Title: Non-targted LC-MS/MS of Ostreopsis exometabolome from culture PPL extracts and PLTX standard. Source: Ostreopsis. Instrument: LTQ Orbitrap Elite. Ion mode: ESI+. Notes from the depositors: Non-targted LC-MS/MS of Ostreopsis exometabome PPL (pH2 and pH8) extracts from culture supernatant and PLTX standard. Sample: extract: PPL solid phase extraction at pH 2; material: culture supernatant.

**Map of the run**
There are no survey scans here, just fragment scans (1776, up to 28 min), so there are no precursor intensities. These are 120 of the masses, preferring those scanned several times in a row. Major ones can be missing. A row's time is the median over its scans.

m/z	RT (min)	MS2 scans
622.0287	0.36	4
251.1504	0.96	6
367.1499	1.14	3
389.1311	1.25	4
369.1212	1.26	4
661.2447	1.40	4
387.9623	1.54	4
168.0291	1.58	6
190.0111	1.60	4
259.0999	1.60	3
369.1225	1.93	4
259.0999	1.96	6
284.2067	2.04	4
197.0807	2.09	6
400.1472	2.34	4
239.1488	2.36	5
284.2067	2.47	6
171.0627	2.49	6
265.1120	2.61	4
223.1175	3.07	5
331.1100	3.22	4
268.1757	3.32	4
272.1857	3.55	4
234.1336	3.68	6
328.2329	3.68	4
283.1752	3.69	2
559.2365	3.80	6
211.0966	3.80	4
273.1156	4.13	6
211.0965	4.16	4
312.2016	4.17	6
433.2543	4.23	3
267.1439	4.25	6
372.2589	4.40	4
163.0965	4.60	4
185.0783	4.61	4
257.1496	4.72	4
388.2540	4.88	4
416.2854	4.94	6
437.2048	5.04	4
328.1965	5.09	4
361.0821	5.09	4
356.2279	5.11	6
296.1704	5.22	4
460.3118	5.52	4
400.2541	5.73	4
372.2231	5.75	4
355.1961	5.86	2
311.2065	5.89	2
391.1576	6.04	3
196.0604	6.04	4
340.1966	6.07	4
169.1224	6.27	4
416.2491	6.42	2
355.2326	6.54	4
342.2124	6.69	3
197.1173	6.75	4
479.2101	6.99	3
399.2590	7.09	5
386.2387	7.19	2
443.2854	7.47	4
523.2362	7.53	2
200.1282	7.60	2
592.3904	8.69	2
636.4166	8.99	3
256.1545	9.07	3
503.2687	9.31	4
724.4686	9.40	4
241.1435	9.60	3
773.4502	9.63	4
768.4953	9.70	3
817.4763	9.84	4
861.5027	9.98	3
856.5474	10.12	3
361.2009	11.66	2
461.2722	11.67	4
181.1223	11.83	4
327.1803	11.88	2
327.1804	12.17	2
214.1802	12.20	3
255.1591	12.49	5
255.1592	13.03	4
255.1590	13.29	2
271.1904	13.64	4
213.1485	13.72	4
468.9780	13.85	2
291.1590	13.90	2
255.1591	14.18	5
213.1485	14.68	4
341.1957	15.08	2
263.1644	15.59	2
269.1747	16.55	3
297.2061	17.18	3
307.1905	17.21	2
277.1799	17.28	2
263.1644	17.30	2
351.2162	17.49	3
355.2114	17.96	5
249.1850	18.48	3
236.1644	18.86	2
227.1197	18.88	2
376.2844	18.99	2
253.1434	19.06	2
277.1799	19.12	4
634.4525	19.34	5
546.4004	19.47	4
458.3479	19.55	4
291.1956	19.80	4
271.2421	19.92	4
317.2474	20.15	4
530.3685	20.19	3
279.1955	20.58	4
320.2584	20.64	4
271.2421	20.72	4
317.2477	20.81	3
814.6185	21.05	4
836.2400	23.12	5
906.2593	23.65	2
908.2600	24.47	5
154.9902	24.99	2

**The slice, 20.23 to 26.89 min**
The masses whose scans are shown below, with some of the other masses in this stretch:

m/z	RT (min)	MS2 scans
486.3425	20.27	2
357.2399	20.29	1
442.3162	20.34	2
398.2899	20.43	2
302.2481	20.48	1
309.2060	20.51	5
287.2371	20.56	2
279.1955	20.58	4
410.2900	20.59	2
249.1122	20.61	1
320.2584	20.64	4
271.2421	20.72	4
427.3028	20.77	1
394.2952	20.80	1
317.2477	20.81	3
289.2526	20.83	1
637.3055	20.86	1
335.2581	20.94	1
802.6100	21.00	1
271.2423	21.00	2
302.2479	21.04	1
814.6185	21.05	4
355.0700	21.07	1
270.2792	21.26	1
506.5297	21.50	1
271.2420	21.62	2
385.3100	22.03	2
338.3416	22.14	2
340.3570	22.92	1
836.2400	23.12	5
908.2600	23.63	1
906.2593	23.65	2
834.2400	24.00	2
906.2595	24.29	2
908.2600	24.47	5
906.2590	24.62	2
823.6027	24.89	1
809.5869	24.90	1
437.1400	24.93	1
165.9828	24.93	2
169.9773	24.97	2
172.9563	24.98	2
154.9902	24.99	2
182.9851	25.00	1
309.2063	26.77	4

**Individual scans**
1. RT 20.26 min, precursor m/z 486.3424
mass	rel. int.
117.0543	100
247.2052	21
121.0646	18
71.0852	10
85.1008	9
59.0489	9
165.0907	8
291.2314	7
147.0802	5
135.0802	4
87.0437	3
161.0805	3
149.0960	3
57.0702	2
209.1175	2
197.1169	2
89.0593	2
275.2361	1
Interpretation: Composition C26H48NO7+; not identified further. Estimated probability 0.99.
Peaks:
291.2314 C19H31O2+
247.2052 C17H27O+
165.0907 C10H13O2+
147.0802 C10H11O+
135.0802 C9H11O+
121.0646 C8H9O+
117.0543 C5H9O3+
85.1008 C6H13+
71.0852 C5H11+
59.0489 C3H7O+

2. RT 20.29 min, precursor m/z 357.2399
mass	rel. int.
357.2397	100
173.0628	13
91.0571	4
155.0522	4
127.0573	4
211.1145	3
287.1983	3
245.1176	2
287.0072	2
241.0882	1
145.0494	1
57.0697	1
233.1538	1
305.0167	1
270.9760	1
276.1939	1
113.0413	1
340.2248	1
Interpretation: Small ions: 145.0494 C6H9O4+, 57.0697 C4H9+.

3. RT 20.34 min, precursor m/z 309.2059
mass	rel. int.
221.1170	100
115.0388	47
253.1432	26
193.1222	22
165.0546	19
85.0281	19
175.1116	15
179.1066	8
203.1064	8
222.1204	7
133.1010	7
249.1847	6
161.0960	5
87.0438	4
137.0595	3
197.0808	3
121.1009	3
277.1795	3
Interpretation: Likely formula C18H28O4 ([M+H]+, ion C18H29O4+). Estimated probability 0.83.
Peaks:
253.1432 C14H21O4+ loss of C4H8
249.1847 C16H25O2+ loss of C2H4O2
221.1170 C13H17O3+ loss of C5H12O
193.1222 C12H17O2+
179.1066 C11H15O2+
175.1116 C12H15O+
165.0546 C9H9O3+
161.0960 C11H13O+
133.1010 C10H13+
115.0388 C5H7O3+
85.0281 C4H5O2+

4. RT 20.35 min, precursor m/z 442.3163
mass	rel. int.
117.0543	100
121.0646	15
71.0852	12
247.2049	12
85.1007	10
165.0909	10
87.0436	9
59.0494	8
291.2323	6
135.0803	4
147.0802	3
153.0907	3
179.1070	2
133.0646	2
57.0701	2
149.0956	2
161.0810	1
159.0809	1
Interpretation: [M+NH4]+ of C24H40O6; a weak lead is CCCCCCCCCc1ccc(OCCOCCOCCOCC(=O)OC)cc1 or something close to it. Estimated probability 0.52.
Peaks:
291.2323 C19H31O2+
247.2049 C17H27O+
165.0909 C10H13O2+
135.0803 C9H11O+
121.0646 C8H9O+
117.0543 C5H9O3+
87.0436 C4H7O2+
85.1007 C6H13+
71.0852 C5H11+
59.0494 C3H7O+
Structure candidates for C24H40O6 [M+NH4]+, most likely first:
43% CCCCCCCCCc1ccc(OCCOCCOCCOCC(=O)OC)cc1
4% CCCCCCC(C)(C)c1ccc(OCCOCCOCCOCC(=O)OC)cc1 (in silico)
53% other

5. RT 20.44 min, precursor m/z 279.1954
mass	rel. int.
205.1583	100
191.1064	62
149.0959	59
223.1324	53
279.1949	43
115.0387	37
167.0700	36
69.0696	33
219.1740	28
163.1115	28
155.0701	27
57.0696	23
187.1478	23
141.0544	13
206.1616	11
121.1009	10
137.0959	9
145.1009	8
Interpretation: Composition C17H27O3+; not identified further. Estimated probability 1.00.
Peaks:
279.1949 precursor
223.1324 C13H19O3+ loss of C4H8
219.1740 C15H23O+ loss of C2H4O2
205.1583 C14H21O+ loss of C3H6O2
191.1064 C12H15O2+ loss of C5H12O
187.1478 C14H19+ loss of C3H8O3
167.0700 C9H11O3+
163.1115 C11H15O+
155.0701 C8H11O3+
149.0959 C10H13O+
145.1009 C11H13+
141.0544 C7H9O3+
137.0959 C9H13O+
121.1009 C9H13+
115.0387 C5H7O3+
69.0696 C5H9+
57.0696 C4H9+

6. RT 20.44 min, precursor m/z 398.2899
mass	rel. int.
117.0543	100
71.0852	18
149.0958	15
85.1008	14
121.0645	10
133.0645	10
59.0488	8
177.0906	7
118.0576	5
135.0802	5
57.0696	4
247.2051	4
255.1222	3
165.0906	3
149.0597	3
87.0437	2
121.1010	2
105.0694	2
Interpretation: [M+NH4]+ of C22H36O5; a weak lead is methyl 2-[2-[2-(4-nonylphenoxy)ethoxy]ethoxy]acetate, CCCCCCCCCc1ccc(OCCOCCOCC(=O)OC)cc1 or something close to it. Estimated probability 0.50.
Peaks:
247.2051 C17H27O+
177.0906 C11H13O2+
149.0958 C10H13O+
135.0802 C9H11O+
133.0645 C9H9O+
121.0645 C8H9O+
117.0543 C5H9O3+
85.1008 C6H13+
71.0852 C5H11+
59.0488 C3H7O+
57.0696 C4H9+

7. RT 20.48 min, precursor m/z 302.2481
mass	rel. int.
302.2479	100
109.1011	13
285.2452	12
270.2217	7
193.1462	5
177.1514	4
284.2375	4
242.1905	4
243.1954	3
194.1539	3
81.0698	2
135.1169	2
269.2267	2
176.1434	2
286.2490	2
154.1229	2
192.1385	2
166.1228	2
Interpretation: Composition C20H32NO+; not identified further. Estimated probability 1.00.
Peaks:
302.2479 precursor
285.2452 C20H31N+•
284.2375 C20H30N+ loss of H2O
270.2217 C19H28N+ loss of CH4O
242.1905 C17H24N+ loss of C3H8O
194.1539 C12H20NO+
193.1462 C12H19NO+•
192.1385 C12H18NO+
177.1514 C12H19N+•
176.1434 C12H18N+
166.1228 C10H16NO+
154.1229 C9H16NO+
135.1169 C10H15+
109.1011 C8H13+
81.0698 C6H9+

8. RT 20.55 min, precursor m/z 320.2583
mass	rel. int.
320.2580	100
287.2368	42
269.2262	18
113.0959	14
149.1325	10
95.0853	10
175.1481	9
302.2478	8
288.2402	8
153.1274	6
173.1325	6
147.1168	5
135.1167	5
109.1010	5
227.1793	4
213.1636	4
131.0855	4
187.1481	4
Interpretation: Likely formula C20H33NO2 ([M+H]+, ion C20H34NO2+). Estimated probability 0.85.
Peaks:
320.2580 precursor
302.2478 C20H32NO+ loss of H2O
227.1793 C17H23+
187.1481 C14H19+
175.1481 C13H19+
173.1325 C13H17+
153.1274 C10H17O+
149.1325 C11H17+
147.1168 C11H15+
135.1167 C10H15+
131.0855 C10H11+
113.0959 C7H13O+
109.1010 C8H13+
95.0853 C7H11+

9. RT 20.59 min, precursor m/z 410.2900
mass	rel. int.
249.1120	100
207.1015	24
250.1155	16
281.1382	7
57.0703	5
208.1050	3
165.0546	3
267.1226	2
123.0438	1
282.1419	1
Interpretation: Formula candidates: C23H40NO5+ 0.09.

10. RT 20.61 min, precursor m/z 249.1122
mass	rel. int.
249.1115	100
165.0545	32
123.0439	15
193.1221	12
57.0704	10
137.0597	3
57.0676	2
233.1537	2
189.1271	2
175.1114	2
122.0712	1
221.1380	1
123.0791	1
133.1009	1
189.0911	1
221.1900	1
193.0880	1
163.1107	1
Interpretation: Likely formula C14H16O4 ([M+H]+, ion C14H17O4+). Estimated probability 0.84.
Peaks:
249.1115 precursor
193.1221 C12H17O2+ loss of C2O2
175.1114 C12H15O+ loss of C2H2O3
165.0545 C9H9O3+ loss of C5H8O
137.0597 C8H9O2+
123.0439 C7H7O2+
57.0704 C4H9+

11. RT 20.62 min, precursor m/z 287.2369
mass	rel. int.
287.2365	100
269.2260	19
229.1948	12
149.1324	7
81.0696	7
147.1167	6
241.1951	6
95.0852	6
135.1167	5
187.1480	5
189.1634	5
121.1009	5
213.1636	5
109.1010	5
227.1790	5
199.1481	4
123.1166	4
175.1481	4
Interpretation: Composition C20H31O+; not identified further. Estimated probability 1.00.
Peaks:
287.2365 precursor
269.2260 C20H29+ loss of H2O
241.1951 C18H25+ loss of C2H6O
229.1948 C17H25+ loss of C3H6O
227.1790 C17H23+ loss of C3H8O
213.1636 C16H21+ loss of C4H10O
199.1481 C15H19+ loss of C5H12O
189.1634 C14H21+ loss of C6H10O
187.1480 C14H19+
175.1481 C13H19+
149.1324 C11H17+
147.1167 C11H15+
135.1167 C10H15+
123.1166 C9H15+
121.1009 C9H13+
109.1010 C8H13+
95.0852 C7H11+
81.0696 C6H9+

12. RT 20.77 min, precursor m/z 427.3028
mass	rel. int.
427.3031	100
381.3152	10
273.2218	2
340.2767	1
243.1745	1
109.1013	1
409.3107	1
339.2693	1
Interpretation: Formula candidates: C28H43OS+ 0.28. Small ions: 109.1013 C8H13+.

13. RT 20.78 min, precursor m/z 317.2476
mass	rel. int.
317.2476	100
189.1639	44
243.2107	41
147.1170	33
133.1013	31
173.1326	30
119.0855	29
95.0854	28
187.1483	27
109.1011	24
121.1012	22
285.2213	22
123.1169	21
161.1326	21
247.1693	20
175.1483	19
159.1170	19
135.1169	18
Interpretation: Composition C21H33O2+; not identified further. Estimated probability 1.00.
Peaks:
317.2476 precursor
285.2213 C20H29O+ loss of CH4O
247.1693 C16H23O2+ loss of C5H10
243.2107 C18H27+ loss of C3H6O2
189.1639 C14H21+
187.1483 C14H19+
175.1483 C13H19+
173.1326 C13H17+
161.1326 C12H17+
159.1170 C12H15+
147.1170 C11H15+
135.1169 C10H15+
133.1013 C10H13+
123.1169 C9H15+
121.1012 C9H13+
119.0855 C9H11+
109.1011 C8H13+
95.0854 C7H11+

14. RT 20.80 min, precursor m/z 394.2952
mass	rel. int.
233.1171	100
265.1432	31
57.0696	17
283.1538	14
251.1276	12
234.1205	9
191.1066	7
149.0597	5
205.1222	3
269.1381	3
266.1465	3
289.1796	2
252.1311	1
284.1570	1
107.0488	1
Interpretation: Formula candidates: C23H40NO4+ 0.29. Small ions: 57.0696 C4H9+.

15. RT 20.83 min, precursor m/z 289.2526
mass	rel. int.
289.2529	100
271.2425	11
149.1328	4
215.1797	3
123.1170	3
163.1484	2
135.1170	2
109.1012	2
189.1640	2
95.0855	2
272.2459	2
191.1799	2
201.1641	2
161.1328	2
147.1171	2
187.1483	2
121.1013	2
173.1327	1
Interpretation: Composition C20H33O+; not identified further. Estimated probability 1.00. Class: Prenol lipids.
Peaks:
289.2529 precursor
271.2425 C20H31+ loss of H2O
215.1797 C16H23+ loss of C4H10O
201.1641 C15H21+ loss of C5H12O
191.1799 C14H23+ loss of C6H10O
189.1640 C14H21+
187.1483 C14H19+
173.1327 C13H17+
163.1484 C12H19+
161.1328 C12H17+
149.1328 C11H17+
147.1171 C11H15+
135.1170 C10H15+
123.1170 C9H15+
121.1013 C9H13+
109.1012 C8H13+
95.0855 C7H11+

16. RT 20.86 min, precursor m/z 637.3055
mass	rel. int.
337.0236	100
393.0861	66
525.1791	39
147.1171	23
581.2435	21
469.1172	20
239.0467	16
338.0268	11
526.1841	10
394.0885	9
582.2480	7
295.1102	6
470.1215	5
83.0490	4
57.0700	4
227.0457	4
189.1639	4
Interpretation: Best ion formula, uncertain: C33H51O8P2+. Estimated probability 0.58.
Peaks:
581.2435 C29H43O8P2+ loss of C4H8
525.1791 C25H35O8P2+
469.1172 C21H27O8P2+
393.0861 C15H23O8P2+
337.0236 C11H15O8P2+
239.0467 C11H12O4P+
147.1171 C11H15+
83.0490 C5H7O+
Structure candidates for C33H50O8P2 [M+H]+, most likely first:
47% CC(C)(C)c1ccc(OP2(=O)OCC3(CO2)COP(=O)(Oc2ccc(C(C)(C)C)cc2C(C)(C)C)OC3)c(C(C)(C)C)c1
53% other

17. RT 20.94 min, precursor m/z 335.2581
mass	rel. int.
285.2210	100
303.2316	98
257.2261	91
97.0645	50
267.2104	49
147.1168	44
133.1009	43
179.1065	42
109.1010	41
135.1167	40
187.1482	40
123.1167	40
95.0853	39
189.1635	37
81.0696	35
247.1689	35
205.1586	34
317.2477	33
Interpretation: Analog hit: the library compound | CC(C)=CCCC(C)C1CCC(C)C12CC=C(C(=O)O)C(O)C2 | [M+H]+ | delta +14.0157 | +CH2. So [M+H]+ of C21H34O3. The formula is firmer than the structure.
Peaks:
317.2477 C21H33O2+ loss of H2O
303.2316 C20H31O2+ loss of CH4O
285.2210 C20H29O+
267.2104 C20H27+
257.2261 C19H29+ loss of C2H6O3
247.1689 C16H23O2+ loss of C5H12O
189.1635 C14H21+
187.1482 C14H19+
179.1065 C11H15O2+
147.1168 C11H15+
135.1167 C10H15+
133.1009 C10H13+
123.1167 C9H15+
109.1010 C8H13+
95.0853 C7H11+
81.0696 C6H9+

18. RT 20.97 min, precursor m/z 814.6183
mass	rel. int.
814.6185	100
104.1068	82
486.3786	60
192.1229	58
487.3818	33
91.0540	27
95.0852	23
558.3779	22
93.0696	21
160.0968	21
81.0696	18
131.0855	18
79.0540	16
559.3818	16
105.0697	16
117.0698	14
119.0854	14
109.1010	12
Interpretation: Small ions: 160.0968 C7H14NO3+, 131.0855 C10H11+, 119.0854 C9H11+, 117.0698 C9H9+, 109.1010 C8H13+, 105.0697 C8H9+, 104.1068 C5H14NO+, 95.0852 C7H11+, 93.0696 C7H9+, 91.0540 C7H7+, 81.0696 C6H9+, 79.0540 C6H7+. Commonly read as 104.1068 (choline), 91.0540 (benzyl or tropylium), though other structures fit.

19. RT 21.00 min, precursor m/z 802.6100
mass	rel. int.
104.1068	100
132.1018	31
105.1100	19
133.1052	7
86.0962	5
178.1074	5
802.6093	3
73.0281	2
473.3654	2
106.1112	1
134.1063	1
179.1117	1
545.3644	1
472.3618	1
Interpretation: Best ion formula, uncertain: C48H82NO8+.

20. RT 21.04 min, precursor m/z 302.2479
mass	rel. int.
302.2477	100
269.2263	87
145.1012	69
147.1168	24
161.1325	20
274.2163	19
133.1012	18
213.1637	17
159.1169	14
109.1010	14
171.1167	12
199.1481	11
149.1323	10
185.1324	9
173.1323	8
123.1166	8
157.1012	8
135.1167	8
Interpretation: Composition C20H32NO+; not identified further. Estimated probability 0.94.
Peaks:
302.2477 precursor
274.2163 C18H28NO+ loss of C2H4
213.1637 C16H21+ loss of C4H11NO
199.1481 C15H19+
185.1324 C14H17+
173.1323 C13H17+
171.1167 C13H15+
161.1325 C12H17+
159.1169 C12H15+
157.1012 C12H13+
149.1323 C11H17+
147.1168 C11H15+
145.1012 C11H13+
135.1167 C10H15+
133.1012 C10H13+
123.1166 C9H15+
109.1010 C8H13+

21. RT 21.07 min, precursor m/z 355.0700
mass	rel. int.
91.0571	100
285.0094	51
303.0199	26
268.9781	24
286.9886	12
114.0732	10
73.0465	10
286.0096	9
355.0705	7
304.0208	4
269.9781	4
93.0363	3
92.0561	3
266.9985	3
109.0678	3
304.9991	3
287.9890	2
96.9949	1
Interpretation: Reads as siloxane background ion. Estimated probability 0.95.

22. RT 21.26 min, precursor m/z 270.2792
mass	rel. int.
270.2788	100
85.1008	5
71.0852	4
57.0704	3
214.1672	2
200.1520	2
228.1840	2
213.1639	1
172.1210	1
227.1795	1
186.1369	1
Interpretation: Composition C17H36NO+; not identified further. Estimated probability 0.98.
Peaks:
270.2788 precursor
85.1008 C6H13+
71.0852 C5H11+
57.0704 C4H9+

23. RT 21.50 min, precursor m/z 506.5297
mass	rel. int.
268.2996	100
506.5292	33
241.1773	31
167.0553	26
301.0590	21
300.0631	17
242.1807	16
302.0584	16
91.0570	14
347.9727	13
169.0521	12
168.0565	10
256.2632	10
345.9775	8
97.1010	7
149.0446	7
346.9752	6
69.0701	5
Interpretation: [M+H]+ of C34H67NO; a weak lead is N-[(Z)-octadec-9-enyl]hexadecanamide, CCCCCCCCC=CCCCCCCCCNC(=O)CCCCCCCCCCCCCCC or something close to it.

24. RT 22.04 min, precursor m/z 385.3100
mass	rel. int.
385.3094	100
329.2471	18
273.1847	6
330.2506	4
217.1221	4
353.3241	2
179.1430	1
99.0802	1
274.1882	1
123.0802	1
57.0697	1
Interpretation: Likely formula C26H40O2 ([M+H]+, ion C26H41O2+). Estimated probability 0.80.
Peaks:
385.3094 precursor
329.2471 C22H33O2+ loss of C4H8
273.1847 C18H25O2+
217.1221 C14H17O2+
179.1430 C12H19O+
123.0802 C8H11O+
99.0802 C6H11O+

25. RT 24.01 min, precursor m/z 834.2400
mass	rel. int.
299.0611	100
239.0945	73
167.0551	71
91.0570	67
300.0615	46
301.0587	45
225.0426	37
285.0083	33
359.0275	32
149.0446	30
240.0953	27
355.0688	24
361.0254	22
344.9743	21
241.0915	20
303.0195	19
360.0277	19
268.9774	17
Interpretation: Small ions: 149.0446 C5H9O5+.

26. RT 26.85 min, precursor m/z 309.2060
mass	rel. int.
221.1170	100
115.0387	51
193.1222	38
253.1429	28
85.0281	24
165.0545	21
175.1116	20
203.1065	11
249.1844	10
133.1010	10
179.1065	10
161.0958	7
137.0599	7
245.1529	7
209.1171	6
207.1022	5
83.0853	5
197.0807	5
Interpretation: Likely formula C18H28O4 ([M+H]+, ion C18H29O4+). Estimated probability 0.82.
Peaks:
253.1429 C14H21O4+ loss of C4H8
249.1844 C16H25O2+ loss of C2H4O2
245.1529 C16H21O2+
221.1170 C13H17O3+ loss of C5H12O
209.1171 C12H17O3+
207.1022 C12H15O3+
197.0807 C10H13O4+
193.1222 C12H17O2+
179.1065 C11H15O2+
175.1116 C12H15O+
165.0545 C9H9O3+
161.0958 C11H13O+
137.0599 C8H9O2+
133.1010 C10H13+
115.0387 C5H7O3+
85.0281 C4H5O2+
83.0853 C6H11+

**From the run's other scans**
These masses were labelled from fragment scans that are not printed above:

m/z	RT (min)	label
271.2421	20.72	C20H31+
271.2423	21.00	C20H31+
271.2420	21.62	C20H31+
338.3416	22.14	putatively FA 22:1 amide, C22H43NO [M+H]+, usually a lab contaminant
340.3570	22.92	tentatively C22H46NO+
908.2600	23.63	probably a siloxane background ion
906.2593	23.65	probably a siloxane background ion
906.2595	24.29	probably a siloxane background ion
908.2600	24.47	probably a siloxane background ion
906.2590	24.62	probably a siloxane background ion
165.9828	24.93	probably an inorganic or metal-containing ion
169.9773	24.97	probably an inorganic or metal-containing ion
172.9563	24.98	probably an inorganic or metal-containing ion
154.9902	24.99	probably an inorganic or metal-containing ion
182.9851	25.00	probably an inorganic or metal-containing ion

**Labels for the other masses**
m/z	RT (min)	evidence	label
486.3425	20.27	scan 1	C26H48NO7+, in a PEG-type series, so probably a contaminant
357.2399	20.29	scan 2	unknown
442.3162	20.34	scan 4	tentatively CCCCCCCCCc1ccc(OCCOCCOCCOCC(=O)OC)cc1 or an isomer, C24H40O6 [M+NH4]+, usually a lab contaminant
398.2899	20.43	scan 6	tentatively methyl 2-[2-[2-(4-nonylphenoxy)ethoxy]ethoxy]acetate or an isomer, C22H36O5 [M+NH4]+, usually a lab contaminant
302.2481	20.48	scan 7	C20H32NO+
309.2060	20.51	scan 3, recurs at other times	probably C18H28O4 [M+H]+ (perhaps background, or a peak's tail)
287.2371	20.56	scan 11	C20H31O+
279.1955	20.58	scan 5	C17H27O3+
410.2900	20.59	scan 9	unknown
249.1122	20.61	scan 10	probably C14H16O4 [M+H]+
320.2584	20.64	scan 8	probably C20H33NO2 [M+H]+
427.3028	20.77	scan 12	unknown
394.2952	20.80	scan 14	unknown
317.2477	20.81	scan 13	C21H33O2+
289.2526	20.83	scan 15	C20H33O+
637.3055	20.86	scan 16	tentatively C33H51O8P2+
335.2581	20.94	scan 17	probably C21H34O3 [M+H]+
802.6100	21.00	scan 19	perhaps an isotope peak of C48H82NO8+
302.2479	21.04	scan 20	C20H32NO+
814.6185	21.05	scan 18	unknown
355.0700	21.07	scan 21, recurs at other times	probably a siloxane background ion (perhaps background, or a peak's tail)
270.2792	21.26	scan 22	C17H36NO+
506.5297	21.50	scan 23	tentatively N-[(Z)-octadec-9-enyl]hexadecanamide or an isomer, C34H67NO [M+H]+
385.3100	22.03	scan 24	probably C26H40O2 [M+H]+
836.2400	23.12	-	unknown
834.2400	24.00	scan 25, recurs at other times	unknown (perhaps background, or a peak's tail)
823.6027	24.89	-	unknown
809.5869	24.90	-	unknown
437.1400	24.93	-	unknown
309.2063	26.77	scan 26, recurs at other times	probably C18H28O4 [M+H]+ (perhaps background, or a peak's tail)